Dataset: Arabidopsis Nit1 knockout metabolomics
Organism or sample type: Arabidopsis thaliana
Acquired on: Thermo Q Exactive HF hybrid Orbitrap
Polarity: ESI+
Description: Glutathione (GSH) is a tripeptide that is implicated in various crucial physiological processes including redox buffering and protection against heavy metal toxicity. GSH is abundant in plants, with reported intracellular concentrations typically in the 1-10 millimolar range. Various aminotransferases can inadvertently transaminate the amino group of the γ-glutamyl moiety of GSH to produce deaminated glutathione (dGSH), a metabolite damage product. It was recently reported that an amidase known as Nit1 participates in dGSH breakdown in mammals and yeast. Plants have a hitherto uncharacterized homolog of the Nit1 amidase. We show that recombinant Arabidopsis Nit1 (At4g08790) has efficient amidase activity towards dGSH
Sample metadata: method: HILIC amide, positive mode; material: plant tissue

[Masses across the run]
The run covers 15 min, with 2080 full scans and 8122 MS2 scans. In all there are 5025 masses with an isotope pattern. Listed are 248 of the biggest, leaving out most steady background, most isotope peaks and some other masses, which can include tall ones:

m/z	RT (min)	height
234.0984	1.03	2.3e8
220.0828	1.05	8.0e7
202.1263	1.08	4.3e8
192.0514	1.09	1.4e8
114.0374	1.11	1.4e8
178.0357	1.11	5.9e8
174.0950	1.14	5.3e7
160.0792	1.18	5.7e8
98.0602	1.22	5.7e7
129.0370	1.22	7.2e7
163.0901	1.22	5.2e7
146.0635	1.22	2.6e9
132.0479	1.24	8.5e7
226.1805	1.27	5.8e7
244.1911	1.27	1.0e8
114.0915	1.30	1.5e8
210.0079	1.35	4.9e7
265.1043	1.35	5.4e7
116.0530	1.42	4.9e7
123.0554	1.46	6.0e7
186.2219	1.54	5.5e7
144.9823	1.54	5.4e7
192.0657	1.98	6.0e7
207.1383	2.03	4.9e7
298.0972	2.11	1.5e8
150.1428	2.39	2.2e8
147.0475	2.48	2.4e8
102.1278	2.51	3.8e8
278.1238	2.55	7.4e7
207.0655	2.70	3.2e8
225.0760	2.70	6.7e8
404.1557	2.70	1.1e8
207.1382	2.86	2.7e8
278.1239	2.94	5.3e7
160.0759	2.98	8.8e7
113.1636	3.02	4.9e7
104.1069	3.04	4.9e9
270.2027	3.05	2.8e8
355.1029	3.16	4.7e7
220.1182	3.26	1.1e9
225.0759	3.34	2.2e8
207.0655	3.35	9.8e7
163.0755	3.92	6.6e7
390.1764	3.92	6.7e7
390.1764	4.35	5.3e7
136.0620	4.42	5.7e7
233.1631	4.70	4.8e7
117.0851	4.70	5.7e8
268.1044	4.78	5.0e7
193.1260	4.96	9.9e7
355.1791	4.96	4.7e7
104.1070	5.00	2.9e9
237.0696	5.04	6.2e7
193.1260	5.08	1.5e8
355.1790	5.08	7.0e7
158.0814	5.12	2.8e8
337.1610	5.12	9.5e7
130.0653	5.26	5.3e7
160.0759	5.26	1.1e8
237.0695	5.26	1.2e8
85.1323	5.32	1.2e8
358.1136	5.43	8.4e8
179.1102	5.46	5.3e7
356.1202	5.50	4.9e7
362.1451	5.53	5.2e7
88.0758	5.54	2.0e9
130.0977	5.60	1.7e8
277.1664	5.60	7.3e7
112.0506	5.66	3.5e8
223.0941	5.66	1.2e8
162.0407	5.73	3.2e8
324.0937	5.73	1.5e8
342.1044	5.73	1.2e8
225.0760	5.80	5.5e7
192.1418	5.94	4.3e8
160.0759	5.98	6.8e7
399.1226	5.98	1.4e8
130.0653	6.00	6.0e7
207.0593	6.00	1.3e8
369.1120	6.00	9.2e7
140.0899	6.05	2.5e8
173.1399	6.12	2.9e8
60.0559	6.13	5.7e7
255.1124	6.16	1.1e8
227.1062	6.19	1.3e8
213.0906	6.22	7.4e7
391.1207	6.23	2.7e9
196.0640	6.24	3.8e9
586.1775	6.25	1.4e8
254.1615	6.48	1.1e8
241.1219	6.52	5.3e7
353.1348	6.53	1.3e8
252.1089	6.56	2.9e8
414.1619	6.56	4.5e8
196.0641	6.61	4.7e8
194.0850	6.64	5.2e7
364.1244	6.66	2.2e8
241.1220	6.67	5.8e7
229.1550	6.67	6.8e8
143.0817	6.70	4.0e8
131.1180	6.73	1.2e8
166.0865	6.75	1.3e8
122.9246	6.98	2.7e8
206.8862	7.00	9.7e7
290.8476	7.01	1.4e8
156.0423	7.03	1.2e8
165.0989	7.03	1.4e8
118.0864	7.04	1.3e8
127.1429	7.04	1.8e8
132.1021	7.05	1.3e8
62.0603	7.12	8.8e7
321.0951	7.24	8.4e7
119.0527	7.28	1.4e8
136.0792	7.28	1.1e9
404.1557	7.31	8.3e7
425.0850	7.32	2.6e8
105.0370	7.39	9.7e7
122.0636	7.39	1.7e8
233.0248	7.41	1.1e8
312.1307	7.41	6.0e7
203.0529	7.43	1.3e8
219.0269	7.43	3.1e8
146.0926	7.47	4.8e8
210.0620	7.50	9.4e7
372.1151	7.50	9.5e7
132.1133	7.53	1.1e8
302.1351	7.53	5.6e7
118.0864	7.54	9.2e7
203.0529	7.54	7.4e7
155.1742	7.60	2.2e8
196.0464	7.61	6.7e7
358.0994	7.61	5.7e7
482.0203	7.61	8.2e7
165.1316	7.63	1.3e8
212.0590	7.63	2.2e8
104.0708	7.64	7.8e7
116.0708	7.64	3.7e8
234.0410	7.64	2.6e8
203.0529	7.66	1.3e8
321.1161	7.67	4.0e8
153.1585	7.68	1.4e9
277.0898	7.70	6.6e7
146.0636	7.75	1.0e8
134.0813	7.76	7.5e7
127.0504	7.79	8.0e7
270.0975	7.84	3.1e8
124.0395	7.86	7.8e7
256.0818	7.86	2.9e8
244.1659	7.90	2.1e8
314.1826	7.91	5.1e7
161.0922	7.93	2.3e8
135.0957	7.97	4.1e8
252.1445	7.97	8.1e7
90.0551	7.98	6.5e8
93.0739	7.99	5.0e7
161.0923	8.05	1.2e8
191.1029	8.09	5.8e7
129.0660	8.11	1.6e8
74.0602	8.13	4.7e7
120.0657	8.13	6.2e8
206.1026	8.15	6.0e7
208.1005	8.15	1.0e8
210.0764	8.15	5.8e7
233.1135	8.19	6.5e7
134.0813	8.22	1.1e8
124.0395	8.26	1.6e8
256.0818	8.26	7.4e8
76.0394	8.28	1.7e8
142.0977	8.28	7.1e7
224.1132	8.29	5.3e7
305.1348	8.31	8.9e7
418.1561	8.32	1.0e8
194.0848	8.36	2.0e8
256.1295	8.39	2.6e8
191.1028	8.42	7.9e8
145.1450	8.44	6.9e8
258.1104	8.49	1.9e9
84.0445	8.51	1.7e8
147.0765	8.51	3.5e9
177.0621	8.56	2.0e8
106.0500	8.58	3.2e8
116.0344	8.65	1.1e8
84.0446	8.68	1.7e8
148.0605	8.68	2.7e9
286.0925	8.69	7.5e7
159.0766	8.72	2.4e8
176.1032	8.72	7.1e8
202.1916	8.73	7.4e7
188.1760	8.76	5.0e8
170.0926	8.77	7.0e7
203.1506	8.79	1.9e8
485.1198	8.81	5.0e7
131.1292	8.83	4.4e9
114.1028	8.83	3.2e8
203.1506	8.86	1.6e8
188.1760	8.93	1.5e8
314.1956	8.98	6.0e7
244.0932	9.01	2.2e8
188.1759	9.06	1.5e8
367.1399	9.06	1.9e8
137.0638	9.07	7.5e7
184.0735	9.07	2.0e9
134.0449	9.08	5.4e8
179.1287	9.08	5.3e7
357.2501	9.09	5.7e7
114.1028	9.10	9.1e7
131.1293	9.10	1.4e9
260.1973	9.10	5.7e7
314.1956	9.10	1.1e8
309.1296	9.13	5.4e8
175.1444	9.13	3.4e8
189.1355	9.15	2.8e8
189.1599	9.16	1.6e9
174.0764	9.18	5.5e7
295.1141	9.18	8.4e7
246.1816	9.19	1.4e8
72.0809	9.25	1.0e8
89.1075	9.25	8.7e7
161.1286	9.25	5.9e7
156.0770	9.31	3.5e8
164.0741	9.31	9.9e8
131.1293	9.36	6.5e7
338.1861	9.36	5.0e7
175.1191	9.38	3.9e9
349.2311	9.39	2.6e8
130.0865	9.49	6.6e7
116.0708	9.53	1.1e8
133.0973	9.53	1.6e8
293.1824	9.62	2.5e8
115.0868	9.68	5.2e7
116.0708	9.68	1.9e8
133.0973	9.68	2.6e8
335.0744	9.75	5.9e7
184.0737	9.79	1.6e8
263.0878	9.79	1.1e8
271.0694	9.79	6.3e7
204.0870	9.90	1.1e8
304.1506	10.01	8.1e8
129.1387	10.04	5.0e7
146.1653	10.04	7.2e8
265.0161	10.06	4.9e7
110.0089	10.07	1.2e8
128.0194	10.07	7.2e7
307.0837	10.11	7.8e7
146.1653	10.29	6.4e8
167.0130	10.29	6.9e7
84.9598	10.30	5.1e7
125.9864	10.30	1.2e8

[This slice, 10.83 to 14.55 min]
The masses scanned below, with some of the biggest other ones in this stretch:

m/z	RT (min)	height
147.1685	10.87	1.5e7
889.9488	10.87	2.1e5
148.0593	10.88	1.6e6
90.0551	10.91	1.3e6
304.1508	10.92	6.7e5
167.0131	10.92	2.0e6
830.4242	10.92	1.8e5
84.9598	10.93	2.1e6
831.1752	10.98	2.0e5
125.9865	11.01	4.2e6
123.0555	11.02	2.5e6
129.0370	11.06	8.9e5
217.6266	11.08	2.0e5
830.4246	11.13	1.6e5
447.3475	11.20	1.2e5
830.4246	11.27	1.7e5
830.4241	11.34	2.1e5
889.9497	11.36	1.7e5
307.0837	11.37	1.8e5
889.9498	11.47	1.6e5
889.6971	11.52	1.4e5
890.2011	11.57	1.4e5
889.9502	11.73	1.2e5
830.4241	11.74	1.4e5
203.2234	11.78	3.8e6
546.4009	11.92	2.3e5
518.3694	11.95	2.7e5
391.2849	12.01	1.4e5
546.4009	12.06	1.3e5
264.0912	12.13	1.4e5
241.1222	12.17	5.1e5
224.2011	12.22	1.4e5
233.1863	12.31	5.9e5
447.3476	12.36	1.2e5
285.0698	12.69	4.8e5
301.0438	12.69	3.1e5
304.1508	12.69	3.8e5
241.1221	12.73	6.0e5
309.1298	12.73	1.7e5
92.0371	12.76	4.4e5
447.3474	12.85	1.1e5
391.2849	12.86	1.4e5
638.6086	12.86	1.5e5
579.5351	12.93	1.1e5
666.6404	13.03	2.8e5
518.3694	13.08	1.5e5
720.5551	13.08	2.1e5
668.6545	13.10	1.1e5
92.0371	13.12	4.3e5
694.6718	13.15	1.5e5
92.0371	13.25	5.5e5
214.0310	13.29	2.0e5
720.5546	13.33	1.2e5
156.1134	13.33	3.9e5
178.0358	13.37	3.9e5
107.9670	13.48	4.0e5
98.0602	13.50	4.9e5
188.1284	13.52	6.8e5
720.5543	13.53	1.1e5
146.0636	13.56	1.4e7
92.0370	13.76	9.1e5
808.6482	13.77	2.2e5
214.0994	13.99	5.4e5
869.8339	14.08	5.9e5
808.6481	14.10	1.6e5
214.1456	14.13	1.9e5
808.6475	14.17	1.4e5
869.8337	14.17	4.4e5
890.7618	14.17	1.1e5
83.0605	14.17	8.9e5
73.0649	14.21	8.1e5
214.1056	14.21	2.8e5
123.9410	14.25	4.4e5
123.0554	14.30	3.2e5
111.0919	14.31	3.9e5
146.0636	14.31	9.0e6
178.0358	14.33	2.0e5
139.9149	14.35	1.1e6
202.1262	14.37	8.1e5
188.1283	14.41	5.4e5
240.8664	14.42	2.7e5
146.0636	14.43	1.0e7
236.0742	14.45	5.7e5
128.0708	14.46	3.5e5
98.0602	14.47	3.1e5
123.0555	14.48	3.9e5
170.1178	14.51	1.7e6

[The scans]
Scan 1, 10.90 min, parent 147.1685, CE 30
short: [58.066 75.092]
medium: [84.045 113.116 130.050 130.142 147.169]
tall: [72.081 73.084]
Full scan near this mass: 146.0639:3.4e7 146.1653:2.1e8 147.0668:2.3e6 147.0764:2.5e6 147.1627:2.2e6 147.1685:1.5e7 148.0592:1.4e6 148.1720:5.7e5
Losses from the precursor: NH3 to 130.142. Composition C7H20N3+; not identified further. What was isolated is the M+1 isotope of that ion.

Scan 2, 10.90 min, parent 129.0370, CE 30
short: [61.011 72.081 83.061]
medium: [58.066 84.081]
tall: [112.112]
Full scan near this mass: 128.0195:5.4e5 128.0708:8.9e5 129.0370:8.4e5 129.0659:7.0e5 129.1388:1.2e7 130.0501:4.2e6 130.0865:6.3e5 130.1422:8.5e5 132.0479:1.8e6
Low-mass fragments fit 83.061 C4H7N2+. No formula scored well. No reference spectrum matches. The spectrum may be mixed.

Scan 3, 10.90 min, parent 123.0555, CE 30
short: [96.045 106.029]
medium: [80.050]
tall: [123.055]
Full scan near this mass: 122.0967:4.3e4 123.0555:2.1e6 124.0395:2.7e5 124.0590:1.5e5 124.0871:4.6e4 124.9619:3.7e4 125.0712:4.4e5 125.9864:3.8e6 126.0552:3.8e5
Losses from the precursor: NH3 to 106.029, HCN to 96.045, HNCO to 80.050. [M+H]+ of C6H6N2O, probably Nicotinamide, NC(=O)c1cccnc1. Confidence 0.75. Class: Pyridines and derivatives.
Possible structures for C6H6N2O [M+H]+ (probability):
  Nicotinamide, NC(=O)c1cccnc1: 0.75
  none of these: 0.25

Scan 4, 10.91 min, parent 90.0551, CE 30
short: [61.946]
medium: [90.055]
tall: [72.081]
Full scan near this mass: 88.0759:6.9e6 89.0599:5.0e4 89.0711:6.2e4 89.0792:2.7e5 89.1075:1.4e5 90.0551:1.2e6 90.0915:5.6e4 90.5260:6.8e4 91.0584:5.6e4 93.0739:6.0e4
Composition C3H8NO2+; not identified further. This scan alone may not settle the call. Much of the strong signal is not assigned to this ion.

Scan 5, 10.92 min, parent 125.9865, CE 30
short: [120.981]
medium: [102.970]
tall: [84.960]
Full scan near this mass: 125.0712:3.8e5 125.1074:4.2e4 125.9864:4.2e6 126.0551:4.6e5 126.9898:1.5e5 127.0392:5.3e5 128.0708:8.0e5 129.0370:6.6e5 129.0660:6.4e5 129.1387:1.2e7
Reads as calcium adduct ion (CaC3H4NO2+). Confidence 0.65.

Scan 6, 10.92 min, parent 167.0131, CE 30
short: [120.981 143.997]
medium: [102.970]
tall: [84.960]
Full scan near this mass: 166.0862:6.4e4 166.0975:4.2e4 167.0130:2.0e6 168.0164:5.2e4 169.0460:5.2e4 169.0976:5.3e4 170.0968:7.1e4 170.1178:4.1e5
Likely inorganic or metal-containing ion. Confidence 0.80.

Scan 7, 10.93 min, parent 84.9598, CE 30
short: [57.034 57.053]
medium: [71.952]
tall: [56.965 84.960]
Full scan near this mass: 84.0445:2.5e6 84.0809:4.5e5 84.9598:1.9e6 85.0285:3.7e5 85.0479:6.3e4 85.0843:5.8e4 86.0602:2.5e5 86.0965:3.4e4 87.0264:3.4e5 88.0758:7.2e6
Likely inorganic or metal-containing ion. Confidence 0.80.

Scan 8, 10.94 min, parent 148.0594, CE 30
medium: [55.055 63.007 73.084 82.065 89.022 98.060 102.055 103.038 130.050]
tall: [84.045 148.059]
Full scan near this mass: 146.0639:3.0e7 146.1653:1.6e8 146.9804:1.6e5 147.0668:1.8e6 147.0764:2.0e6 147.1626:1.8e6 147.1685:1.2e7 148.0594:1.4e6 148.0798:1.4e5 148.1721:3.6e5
Losses from the precursor: H2O to 130.050, CH3NO to 103.038, CH2O2 to 102.055. Low-mass fragments fit 130.050 C5H8NO3+, 102.055 C4H8NO2+, 98.060 C5H8NO+, 84.045 C4H6NO+, 82.065 C5H8N+. Possible markers: 84.045 (glutamate or glutamine fragment). No formula scored well. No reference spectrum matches.

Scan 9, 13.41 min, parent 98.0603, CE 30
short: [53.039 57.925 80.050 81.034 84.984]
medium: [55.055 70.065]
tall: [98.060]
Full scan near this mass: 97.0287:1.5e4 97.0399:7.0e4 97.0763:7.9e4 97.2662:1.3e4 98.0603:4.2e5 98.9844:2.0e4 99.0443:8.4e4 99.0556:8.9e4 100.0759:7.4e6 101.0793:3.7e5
Composition C5H8NO+; not identified further. May be an in-source fragment. Confidence 1.00.

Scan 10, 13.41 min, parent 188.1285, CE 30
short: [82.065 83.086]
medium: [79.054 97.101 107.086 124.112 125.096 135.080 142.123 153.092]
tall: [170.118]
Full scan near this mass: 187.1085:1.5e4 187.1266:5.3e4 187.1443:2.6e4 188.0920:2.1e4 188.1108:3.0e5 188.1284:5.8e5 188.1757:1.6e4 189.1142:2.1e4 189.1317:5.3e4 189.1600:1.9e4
Assigned product ions: 170.118 C9H16NO2+, 124.112 C8H14N+. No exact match. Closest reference: Azelaic acid, O=C(O)CCCCCCCC(=O)O ([M+H]+ 189.1121), shifted by -0.9840 (+HN -O). Likely C9H17NO3, observed as [M+H]+. Treat the relationship as a lead only.

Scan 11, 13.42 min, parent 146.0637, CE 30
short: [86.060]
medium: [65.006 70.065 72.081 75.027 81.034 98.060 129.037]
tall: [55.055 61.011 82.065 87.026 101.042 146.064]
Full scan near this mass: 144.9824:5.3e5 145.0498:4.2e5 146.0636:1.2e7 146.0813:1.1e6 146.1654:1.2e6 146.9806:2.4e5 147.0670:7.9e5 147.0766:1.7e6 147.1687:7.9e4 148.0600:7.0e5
Composition C6H12NOS+; not identified further. Confidence 1.00. Class: Sulfoxides.

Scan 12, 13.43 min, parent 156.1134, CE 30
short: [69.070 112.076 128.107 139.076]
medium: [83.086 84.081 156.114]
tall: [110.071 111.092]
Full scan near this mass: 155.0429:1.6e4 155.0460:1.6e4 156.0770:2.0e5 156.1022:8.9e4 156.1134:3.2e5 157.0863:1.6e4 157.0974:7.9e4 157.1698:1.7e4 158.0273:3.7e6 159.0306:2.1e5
Fragment formulas: 111.092 C6H11N2+, 110.071 C5H8N3+, 84.081 C5H10N+. Composition C7H14N3O+; not identified further. Confidence 0.98. Class: Carboxylic acids and derivatives.

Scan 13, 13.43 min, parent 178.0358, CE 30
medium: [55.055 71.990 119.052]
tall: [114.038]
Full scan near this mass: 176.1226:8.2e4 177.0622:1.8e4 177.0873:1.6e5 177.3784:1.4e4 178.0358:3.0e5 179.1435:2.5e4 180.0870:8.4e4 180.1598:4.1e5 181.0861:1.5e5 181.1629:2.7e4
Fragments: 114.038 C5H8NS+, 55.055 C4H7+. sulforaphane, C[S+]([O-])CCCCN=C=S or a close isomer (C6H11NOS2, [M+H]+). Confidence 0.96. Class: Sulfoxides.
Possible structures for C6H11NOS2 [M+H]+ (probability):
  sulforaphane, C[S+]([O-])CCCCN=C=S: 0.47
  none of these: 0.53

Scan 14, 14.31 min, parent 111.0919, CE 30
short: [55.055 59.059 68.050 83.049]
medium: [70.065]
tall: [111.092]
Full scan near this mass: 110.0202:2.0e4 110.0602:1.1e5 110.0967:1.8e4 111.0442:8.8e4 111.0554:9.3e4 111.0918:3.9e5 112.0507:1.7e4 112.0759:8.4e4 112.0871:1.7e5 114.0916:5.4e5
Composition C6H11N2+; not identified further. Confidence 1.00.

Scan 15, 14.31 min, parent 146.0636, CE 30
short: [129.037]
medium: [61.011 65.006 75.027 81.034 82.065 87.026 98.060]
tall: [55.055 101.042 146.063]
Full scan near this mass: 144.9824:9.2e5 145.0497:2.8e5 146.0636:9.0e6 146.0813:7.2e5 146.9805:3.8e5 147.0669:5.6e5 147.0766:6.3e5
Fragments: 101.042 C5H9S+, 55.055 C4H7+. Composition C6H12NOS+; not identified further. Confidence 1.00. Class: Sulfoxides.

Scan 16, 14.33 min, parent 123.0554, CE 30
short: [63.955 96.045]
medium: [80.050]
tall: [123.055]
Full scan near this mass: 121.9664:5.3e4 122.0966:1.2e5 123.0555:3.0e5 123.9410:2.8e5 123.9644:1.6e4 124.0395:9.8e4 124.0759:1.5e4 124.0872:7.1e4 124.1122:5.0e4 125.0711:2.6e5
Ion C6H7N2O+, likely [M+H]+ of C6H6N2O; structure open. Confidence 0.92.
Possible structures for C6H6N2O [M+H]+ (probability):
  Nicotinamide, NC(=O)c1cccnc1: 0.48
  Isonicotinamide, NC(=O)c1ccncc1: 0.21
  none of these: 0.31

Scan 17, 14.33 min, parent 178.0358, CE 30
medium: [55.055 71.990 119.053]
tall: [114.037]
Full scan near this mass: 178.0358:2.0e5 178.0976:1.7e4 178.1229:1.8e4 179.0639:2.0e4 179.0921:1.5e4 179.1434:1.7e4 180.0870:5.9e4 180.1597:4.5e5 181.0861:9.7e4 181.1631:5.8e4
Fragment formulas: 119.053 C5H11OS+, 114.037 C5H8NS+. C6H11NOS2, seen as [M+H]+. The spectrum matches sulforaphane, N(=C=S)CCCCS(C)=O (MSI level 2). Compound class: Organosulfur compounds / Sulfoxides.

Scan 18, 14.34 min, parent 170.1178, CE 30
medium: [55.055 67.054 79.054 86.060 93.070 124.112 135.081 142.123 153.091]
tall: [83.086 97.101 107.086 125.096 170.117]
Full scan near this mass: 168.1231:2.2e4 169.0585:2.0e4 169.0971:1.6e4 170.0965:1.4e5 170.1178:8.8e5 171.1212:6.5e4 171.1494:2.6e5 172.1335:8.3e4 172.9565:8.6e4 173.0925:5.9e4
Composition C9H16NO2+; not identified further. Confidence 1.00.

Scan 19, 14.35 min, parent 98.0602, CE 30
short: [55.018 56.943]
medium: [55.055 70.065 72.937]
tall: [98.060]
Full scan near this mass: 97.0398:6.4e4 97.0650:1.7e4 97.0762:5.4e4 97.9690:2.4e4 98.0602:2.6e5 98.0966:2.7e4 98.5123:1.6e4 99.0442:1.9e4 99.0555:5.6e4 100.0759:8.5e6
Composition C5H8NO+; not identified further. May be an in-source fragment. Confidence 1.00.

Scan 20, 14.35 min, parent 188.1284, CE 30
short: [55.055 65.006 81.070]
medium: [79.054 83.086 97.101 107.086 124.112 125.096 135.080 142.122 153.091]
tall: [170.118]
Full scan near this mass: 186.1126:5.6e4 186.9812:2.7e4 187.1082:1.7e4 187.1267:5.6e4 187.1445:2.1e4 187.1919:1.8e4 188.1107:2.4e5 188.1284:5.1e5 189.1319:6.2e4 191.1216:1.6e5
Fragments: 170.118 C9H16NO2+, 125.096 C8H13O+, 124.112 C8H14N+. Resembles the [M+H]+ spectrum of Azelaic acid (O=C(O)CCCCCCCC(=O)O, m/z 189.1121); the precursor differs by +HN -O. Formula C9H17NO3, [M+H]+. The formula is firmer than the structure.

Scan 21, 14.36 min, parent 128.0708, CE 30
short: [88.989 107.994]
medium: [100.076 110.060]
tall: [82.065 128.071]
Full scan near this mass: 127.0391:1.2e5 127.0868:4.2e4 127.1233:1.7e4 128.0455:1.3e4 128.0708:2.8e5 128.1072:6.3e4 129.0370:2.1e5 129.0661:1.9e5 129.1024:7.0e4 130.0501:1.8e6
Ion C6H10NO2+, likely [M+H]+ of C6H9NO2; structure open. Confidence 0.82.

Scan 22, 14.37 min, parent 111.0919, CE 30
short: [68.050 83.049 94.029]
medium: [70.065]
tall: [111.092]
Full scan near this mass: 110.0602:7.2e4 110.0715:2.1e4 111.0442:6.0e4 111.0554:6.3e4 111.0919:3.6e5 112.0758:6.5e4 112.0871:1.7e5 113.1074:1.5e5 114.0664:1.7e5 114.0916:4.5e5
Fragment formulas: 70.065 C4H8N+, 68.050 C4H6N+. Composition C6H11N2+; not identified further. Confidence 0.99.

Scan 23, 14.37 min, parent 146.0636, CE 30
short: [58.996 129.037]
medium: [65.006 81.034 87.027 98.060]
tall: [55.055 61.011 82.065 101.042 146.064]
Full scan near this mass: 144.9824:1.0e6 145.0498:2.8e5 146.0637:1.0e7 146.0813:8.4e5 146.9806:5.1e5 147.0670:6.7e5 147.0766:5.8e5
Composition C6H12NOS+; not identified further. Confidence 1.00. Class: Sulfoxides.

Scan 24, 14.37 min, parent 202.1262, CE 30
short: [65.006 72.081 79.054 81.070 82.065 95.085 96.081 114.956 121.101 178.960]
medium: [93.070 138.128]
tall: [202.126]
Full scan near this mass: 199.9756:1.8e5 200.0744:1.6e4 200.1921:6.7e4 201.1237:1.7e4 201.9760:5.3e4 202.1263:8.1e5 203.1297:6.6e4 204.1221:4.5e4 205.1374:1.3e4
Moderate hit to 9-methanesulfinylnonanenitrile, CS(=O)CCCCCCCCC#N; C10H19NOS as [M+H]+. The formula is firmer than the structure.

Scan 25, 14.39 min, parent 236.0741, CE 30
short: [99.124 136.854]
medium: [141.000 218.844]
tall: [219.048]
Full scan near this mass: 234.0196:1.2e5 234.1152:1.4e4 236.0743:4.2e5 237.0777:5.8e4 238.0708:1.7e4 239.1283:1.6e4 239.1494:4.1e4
Composition C12H14NO2S+; not identified further. Confidence 1.00.

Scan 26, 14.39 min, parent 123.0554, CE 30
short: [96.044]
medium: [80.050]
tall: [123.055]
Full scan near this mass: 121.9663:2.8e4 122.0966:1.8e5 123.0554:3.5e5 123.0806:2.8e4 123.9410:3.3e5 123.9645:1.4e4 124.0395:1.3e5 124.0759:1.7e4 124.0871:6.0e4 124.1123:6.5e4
Peaks explained: 96.044 C5H6NO+, 80.050 C5H6N+. C6H6N2O, seen as [M+H]+; assigned to Nicotinamide, NC(=O)c1cccnc1. Confidence 0.91. Class: Pyridines and derivatives.
Possible structures for C6H6N2O [M+H]+ (probability):
  Nicotinamide, NC(=O)c1cccnc1: 0.91
  none of these: 0.09

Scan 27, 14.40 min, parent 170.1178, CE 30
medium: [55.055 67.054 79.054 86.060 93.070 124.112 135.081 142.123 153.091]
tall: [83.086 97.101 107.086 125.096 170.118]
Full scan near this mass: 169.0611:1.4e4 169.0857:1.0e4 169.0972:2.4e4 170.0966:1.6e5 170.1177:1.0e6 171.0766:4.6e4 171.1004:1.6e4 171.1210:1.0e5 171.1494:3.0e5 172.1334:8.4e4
Fragments: 142.123 C8H16NO+, 135.081 C9H11O+, 125.096 C8H13O+, 107.086 C8H11+, 97.101 C7H13+, 83.086 C6H11+. Composition C9H16NO2+; not identified further. Confidence 1.00.

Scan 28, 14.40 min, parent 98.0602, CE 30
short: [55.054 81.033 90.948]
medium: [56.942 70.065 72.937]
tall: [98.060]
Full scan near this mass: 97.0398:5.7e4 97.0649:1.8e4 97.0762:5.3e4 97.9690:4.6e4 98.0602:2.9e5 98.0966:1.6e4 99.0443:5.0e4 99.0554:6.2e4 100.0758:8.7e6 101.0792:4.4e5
Composition C5H8NO+; not identified further. May be an in-source fragment. Confidence 1.00.

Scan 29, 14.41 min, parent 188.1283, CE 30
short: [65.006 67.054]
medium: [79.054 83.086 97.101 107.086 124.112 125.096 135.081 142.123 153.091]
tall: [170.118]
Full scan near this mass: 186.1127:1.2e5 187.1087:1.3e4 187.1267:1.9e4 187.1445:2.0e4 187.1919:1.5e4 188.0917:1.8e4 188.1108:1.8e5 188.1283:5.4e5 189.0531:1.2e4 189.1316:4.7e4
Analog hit: Azelaic acid | O=C(O)CCCCCCCC(=O)O | [M+H]+ | delta -0.9840 | +HN -O. Likely C9H17NO3, observed as [M+H]+. Treat the relationship as a lead only.

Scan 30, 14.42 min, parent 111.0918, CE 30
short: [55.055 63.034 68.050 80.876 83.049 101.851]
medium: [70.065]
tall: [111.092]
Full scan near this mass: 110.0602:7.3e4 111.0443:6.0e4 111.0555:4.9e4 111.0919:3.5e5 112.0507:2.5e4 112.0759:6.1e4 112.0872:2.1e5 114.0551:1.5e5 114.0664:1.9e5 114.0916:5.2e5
Fragment formulas: 70.065 C4H8N+, 68.050 C4H6N+. Composition C6H11N2+; not identified further. Confidence 1.00.

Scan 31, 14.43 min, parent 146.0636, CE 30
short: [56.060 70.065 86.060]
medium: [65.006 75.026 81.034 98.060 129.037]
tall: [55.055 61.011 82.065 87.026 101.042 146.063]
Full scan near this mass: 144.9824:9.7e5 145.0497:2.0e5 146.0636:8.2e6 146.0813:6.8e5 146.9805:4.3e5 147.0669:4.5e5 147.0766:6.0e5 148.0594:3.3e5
Composition C6H12NOS+; not identified further. Confidence 1.00. Class: Sulfoxides.

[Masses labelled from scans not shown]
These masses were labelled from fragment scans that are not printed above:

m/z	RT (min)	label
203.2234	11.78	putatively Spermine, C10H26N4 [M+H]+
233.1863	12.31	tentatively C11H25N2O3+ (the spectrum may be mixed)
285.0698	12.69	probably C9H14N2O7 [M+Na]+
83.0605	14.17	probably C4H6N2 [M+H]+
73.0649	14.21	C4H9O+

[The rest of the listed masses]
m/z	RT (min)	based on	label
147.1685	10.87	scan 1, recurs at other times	perhaps an isotope peak of C7H20N3+ (perhaps background, or a peak's tail)
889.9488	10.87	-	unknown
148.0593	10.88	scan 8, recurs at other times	unknown (perhaps background, or a peak's tail)
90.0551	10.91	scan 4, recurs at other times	probably C3H8NO2+ (the spectrum may be mixed) (perhaps background, or a peak's tail)
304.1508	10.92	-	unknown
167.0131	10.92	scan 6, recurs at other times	probably an inorganic or metal-containing ion (perhaps background, or a peak's tail)
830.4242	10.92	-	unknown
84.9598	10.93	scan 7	probably an inorganic or metal-containing ion
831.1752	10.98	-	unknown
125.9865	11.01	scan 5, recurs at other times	probably a calcium adduct ion (perhaps background, or a peak's tail)
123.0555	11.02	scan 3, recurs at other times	likely Nicotinamide, C6H6N2O [M+H]+ (perhaps background, or a peak's tail)
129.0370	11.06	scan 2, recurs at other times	unknown (perhaps background, or a peak's tail)
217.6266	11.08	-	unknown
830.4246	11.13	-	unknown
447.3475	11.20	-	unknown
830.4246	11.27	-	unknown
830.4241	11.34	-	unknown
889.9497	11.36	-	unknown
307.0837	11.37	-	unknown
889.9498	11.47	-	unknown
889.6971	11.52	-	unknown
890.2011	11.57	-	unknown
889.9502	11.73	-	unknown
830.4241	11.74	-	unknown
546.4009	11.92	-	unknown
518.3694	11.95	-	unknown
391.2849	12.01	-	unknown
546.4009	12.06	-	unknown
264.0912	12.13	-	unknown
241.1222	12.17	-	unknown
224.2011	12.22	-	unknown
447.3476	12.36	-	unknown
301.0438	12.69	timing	probably [M+K]+ of the molecule that gives 285.0698 (C9H14N2O7)
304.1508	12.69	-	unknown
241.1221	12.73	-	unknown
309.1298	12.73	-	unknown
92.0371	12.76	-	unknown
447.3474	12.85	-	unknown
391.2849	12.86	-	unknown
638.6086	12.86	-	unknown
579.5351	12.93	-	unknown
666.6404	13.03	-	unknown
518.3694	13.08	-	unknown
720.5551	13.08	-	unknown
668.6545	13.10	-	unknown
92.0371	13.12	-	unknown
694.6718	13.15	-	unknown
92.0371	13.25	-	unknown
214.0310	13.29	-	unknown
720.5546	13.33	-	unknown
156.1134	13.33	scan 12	C7H14N3O+
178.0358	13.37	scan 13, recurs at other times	sulforaphane or an isomer, C6H11NOS2 [M+H]+ (perhaps background, or a peak's tail)
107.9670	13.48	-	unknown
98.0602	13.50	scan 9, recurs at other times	C5H8NO+ (perhaps background, or a peak's tail)
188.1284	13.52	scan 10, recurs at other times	probably C9H17NO3 [M+H]+ (perhaps background, or a peak's tail)
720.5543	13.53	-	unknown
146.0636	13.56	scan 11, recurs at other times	C6H12NOS+ (perhaps background, or a peak's tail)
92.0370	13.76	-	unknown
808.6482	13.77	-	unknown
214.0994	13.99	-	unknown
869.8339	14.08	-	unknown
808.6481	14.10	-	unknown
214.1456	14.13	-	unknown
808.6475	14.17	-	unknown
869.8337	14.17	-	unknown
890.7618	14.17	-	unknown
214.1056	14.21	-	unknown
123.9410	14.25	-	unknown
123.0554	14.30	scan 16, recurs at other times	probably C6H6N2O [M+H]+ (perhaps background, or a peak's tail)
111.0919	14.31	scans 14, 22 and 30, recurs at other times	C6H11N2+ (perhaps background, or a peak's tail)
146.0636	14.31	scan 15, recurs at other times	C6H12NOS+ (perhaps background, or a peak's tail)
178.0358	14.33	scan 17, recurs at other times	putatively sulforaphane, C6H11NOS2 [M+H]+ (perhaps background, or a peak's tail)
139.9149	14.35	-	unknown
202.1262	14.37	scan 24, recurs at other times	tentatively 9-methanesulfinylnonanenitrile or an isomer, C10H19NOS [M+H]+ (perhaps background, or a peak's tail)
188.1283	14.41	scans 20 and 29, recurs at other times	probably C9H17NO3 [M+H]+ (perhaps background, or a peak's tail)
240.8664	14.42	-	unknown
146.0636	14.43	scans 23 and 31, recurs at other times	C6H12NOS+ (perhaps background, or a peak's tail)
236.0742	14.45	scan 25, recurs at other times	C12H14NO2S+ (perhaps background, or a peak's tail)
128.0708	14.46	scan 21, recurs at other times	probably C6H9NO2 [M+H]+ (perhaps background, or a peak's tail)
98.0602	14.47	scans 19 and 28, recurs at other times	C5H8NO+ (perhaps background, or a peak's tail)
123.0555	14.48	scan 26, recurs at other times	Nicotinamide, C6H6N2O [M+H]+ (perhaps background, or a peak's tail)
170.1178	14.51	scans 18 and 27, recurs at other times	C9H16NO2+ (perhaps background, or a peak's tail)

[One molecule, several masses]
- At 12.69 min, 2 masses probably come from one molecule, C9H14N2O7: 285.0698 [M+Na]+ and 301.0438 [M+K]+.